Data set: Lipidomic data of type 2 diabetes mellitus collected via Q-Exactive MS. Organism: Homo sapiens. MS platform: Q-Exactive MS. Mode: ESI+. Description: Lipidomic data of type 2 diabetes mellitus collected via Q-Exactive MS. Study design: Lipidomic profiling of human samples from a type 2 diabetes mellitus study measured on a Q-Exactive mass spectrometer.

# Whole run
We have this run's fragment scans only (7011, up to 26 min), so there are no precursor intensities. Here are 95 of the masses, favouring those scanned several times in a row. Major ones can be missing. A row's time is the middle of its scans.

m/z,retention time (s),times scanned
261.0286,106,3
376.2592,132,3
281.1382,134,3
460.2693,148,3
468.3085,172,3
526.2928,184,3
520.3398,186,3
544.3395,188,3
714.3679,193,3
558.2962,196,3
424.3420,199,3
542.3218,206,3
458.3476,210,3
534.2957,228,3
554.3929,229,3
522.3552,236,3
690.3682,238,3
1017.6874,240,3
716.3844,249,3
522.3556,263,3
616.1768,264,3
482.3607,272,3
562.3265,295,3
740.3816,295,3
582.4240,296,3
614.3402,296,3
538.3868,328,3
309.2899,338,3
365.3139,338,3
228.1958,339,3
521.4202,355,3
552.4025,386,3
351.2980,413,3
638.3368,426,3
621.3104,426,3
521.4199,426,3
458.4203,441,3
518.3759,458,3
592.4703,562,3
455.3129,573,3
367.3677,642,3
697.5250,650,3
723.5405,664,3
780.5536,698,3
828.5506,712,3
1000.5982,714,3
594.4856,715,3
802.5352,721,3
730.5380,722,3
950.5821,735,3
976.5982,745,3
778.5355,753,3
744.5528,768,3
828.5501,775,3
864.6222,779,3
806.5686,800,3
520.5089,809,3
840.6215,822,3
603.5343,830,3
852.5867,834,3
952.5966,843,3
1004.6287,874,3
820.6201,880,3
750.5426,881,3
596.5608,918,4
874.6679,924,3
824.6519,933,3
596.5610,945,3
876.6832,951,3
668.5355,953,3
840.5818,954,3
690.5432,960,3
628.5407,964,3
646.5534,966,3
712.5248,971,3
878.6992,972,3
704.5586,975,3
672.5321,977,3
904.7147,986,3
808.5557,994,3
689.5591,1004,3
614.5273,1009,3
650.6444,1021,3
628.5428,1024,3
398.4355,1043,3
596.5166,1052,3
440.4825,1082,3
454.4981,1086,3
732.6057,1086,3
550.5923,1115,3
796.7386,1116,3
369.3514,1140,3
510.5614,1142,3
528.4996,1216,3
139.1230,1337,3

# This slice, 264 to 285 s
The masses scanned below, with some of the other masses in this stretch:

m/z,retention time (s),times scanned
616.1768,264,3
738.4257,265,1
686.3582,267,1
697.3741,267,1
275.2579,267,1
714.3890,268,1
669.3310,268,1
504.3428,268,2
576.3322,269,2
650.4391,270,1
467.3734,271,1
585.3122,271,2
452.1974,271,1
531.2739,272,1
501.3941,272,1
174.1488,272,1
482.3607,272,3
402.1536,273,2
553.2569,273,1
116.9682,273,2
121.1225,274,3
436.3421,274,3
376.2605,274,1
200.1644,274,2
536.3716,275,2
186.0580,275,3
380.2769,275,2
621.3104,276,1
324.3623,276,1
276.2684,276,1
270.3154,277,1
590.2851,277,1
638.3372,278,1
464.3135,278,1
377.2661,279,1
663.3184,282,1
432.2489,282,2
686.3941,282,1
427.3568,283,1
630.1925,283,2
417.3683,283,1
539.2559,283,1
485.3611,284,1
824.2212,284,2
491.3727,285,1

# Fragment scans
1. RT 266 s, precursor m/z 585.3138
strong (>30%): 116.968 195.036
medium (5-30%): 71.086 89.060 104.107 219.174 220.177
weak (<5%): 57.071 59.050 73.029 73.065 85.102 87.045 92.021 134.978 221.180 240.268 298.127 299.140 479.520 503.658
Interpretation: By mass alone: 104.107 C5H14NO+, 89.060 C4H9O2+, 71.086 C5H11+. Formula: undetermined. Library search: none.

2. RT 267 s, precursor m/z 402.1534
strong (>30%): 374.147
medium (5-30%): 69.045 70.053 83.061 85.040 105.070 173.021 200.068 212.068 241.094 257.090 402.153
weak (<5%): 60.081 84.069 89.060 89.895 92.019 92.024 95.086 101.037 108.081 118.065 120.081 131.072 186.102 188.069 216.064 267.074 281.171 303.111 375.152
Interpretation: By mass alone: 105.070 C8H9+, 85.040 C3H5N2O+, 83.061 C4H7N2+, 69.045 C3H5N2+. Formula: undetermined. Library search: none.

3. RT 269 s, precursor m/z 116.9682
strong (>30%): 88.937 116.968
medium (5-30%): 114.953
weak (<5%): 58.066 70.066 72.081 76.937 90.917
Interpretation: Reads as inorganic or metal-containing ion. (p = 0.80)

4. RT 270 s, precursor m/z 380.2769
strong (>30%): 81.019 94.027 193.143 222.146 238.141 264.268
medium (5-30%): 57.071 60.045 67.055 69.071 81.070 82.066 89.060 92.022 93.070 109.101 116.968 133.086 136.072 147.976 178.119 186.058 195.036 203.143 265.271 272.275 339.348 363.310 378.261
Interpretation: Tentative composition C20H39NNaO4+. This ion alone may not settle the call. (p = 0.66)

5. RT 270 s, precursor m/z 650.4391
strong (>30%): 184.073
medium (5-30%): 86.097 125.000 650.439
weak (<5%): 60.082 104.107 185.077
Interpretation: Probably PC 25:1;O, C33H65NO9P, as [M]+. (p = 0.70)

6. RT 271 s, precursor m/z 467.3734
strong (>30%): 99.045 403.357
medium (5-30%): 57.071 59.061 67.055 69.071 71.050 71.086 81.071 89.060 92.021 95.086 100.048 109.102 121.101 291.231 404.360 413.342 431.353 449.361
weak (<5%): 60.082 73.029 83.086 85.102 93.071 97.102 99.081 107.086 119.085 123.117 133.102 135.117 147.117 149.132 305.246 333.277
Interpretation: Tentative composition C28H51O5+. This scan alone may not settle the call. (p = 0.78)

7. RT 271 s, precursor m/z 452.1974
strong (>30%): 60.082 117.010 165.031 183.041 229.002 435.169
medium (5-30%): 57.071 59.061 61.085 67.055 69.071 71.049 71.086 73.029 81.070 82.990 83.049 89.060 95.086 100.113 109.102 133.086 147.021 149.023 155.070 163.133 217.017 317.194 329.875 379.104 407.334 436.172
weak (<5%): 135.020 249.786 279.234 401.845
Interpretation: Tentative composition C19H36NO7P2+. This scan alone may not settle the call. (p = 0.87)

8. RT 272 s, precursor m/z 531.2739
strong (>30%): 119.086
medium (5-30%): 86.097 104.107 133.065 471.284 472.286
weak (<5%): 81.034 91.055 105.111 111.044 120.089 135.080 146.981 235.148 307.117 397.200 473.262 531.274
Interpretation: By mass alone: 133.065 C9H9O+, 119.086 C9H11+, 104.107 C5H14NO+, 86.097 C5H12N+. Formula: undetermined. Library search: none.

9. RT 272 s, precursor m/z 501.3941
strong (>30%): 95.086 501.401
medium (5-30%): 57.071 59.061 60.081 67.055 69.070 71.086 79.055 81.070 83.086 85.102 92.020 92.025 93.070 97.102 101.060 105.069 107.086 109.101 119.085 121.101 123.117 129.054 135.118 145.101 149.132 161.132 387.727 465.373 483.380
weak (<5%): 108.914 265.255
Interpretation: Mass differences fit 2 H2O to 465.373. By mass alone: 109.101 C8H13+, 95.086 C7H11+, 93.070 C7H9+, 81.070 C6H9+, 71.086 C5H11+. Formula: undetermined. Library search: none.

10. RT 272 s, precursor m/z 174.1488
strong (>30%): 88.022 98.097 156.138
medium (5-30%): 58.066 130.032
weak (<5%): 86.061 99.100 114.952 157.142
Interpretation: Mass differences fit H2O to 156.138. Ion formula C9H20NO2+; adduct and structure open. (p = 1.00)

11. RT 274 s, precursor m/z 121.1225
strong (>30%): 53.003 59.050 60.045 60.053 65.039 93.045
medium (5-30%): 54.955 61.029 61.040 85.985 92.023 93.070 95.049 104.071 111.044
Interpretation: Formula: undetermined. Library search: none.

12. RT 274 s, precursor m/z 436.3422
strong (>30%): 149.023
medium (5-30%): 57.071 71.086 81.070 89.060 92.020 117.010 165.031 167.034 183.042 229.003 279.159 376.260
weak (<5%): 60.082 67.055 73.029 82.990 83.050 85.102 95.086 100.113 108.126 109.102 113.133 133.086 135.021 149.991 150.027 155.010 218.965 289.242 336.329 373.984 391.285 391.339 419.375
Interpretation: Likely formula C26H42O4 ([M+NH4]+, ion C26H46NO4+). (p = 0.87). Likely class: Benzene and substituted derivatives.
Structure candidates for C26H42O4 [M+NH4]+, most likely first: Dinonyl phthalate, CCCCCCCCCOC(=O)c1ccccc1C(=O)OCCCCCCCCC 0.11; Octyl decyl phthalate, CCCCCCCCCCOC(=O)c1ccccc1C(=O)OCCCCCCCC 0.05; 1-O-heptyl 2-O-undecyl benzene-1,2-dicarboxylate, CCCCCCCCCCCOC(=O)c1ccccc1C(=O)OCCCCCCC 0.04; bis(2-ethylheptyl) benzene-1,2-dicarboxylate, CCCCCC(CC)COC(=O)c1ccccc1C(=O)OCC(CC)CCCCC 0.03; other 0.77

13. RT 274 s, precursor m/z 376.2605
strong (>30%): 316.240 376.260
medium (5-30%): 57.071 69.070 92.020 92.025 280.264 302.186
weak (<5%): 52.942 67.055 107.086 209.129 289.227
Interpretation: Mass differences fit C2H4O2 to 316.240. By mass alone: 107.086 C8H11+, 92.025 C4H2N3+, 69.070 C5H9+. Formula: undetermined. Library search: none.

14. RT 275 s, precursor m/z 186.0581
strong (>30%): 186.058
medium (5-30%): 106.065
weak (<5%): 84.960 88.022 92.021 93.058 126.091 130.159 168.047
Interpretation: Mass differences fit H2O to 168.047. Tentative composition C8H12NO2S+. (p = 0.62)

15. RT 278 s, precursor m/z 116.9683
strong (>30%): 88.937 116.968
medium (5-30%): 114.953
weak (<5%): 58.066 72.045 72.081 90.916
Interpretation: Reads as inorganic or metal-containing ion. (p = 0.80)

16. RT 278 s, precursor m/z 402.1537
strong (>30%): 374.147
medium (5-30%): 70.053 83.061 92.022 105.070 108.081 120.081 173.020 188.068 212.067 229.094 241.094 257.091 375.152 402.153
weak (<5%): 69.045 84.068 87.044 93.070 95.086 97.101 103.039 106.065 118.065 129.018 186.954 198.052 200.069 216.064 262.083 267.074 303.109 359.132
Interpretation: By mass alone: 120.081 C8H10N+, 108.081 C7H10N+, 105.070 C8H9+, 83.061 C4H7N2+. Formula: undetermined. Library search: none.

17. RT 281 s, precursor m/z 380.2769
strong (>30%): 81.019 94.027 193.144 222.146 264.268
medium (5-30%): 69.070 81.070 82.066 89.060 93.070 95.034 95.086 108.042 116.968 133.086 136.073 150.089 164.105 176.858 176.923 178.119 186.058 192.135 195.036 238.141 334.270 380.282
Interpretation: By mass alone: 95.086 C7H11+, 93.070 C7H9+, 89.060 C4H9O2+, 82.066 C5H8N+, 81.070 C6H9+. Formula: undetermined. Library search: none.

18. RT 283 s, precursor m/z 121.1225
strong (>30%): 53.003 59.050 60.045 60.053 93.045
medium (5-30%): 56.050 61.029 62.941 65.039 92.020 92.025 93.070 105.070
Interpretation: Formula: undetermined. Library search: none.

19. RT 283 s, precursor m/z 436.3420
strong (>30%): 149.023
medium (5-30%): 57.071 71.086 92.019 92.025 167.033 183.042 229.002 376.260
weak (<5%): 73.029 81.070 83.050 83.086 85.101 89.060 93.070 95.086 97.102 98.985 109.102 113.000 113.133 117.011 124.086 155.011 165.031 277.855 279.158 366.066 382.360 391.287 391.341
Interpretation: Likely formula C26H42O4 ([M+NH4]+, ion C26H46NO4+). (p = 0.88). Likely class: Benzene and substituted derivatives.
Structure candidates for C26H42O4 [M+NH4]+, most likely first: Dinonyl phthalate, CCCCCCCCCOC(=O)c1ccccc1C(=O)OCCCCCCCCC 0.11; Octyl decyl phthalate, CCCCCCCCCCOC(=O)c1ccccc1C(=O)OCCCCCCCC 0.05; 1-O-heptyl 2-O-undecyl benzene-1,2-dicarboxylate, CCCCCCCCCCCOC(=O)c1ccccc1C(=O)OCCCCCCC 0.04; bis(2-ethylheptyl) benzene-1,2-dicarboxylate, CCCCCC(CC)COC(=O)c1ccccc1C(=O)OCC(CC)CCCCC 0.03; other 0.77

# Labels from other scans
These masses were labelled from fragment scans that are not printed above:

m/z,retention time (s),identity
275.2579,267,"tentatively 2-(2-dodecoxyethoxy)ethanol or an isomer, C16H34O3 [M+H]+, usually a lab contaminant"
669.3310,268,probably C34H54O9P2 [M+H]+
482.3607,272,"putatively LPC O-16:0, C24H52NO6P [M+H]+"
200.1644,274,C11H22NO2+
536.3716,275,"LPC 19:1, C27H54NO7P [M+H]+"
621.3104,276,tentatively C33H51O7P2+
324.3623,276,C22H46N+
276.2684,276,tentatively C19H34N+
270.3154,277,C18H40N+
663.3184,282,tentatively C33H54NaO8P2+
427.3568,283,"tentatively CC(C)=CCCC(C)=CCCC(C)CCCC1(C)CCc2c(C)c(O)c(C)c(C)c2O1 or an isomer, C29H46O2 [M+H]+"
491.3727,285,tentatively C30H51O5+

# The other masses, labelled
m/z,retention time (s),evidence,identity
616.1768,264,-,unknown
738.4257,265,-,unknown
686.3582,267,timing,probably [M+NH4]+ of the molecule that gives 669.3310 (C34H54O9P2)
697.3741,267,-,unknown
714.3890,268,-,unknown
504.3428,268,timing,probably [M+Na]+ of the molecule that gives 482.3607 (putatively LPC O-16:0)
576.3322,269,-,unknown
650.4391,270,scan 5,"likely PC 25:1;O, C33H65NO9P [M]+"
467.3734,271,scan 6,tentatively C28H51O5+
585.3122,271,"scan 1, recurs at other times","unknown (perhaps background, or a peak's tail)"
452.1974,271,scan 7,tentatively C19H36NO7P2+
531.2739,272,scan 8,unknown
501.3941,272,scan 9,unknown
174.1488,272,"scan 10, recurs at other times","C9H20NO2+ (perhaps background, or a peak's tail)"
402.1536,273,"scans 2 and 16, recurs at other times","unknown (perhaps background, or a peak's tail)"
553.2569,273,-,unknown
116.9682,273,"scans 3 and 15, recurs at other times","probably an inorganic or metal-containing ion (perhaps background, or a peak's tail)"
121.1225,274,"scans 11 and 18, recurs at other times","unknown (perhaps background, or a peak's tail)"
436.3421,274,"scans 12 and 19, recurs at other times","probably C26H42O4 [M+NH4]+ (perhaps background, or a peak's tail)"
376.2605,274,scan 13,unknown
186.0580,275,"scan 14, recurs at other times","tentatively C8H12NO2S+ (perhaps background, or a peak's tail)"
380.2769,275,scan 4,tentatively C20H39NNaO4+
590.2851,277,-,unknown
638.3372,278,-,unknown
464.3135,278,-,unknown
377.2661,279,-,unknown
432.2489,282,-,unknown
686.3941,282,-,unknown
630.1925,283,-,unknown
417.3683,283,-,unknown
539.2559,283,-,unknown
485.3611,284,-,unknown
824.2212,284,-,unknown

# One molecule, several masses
- At 268 s, 2 masses probably come from one molecule, C34H54O9P2: 669.3310 [M+H]+ and 686.3582 [M+NH4]+.
- At 272 s, 2 masses probably come from one molecule, putatively LPC O-16:0 (C24H52NO6P): 482.3607 [M+H]+ and 504.3428 [M+Na]+.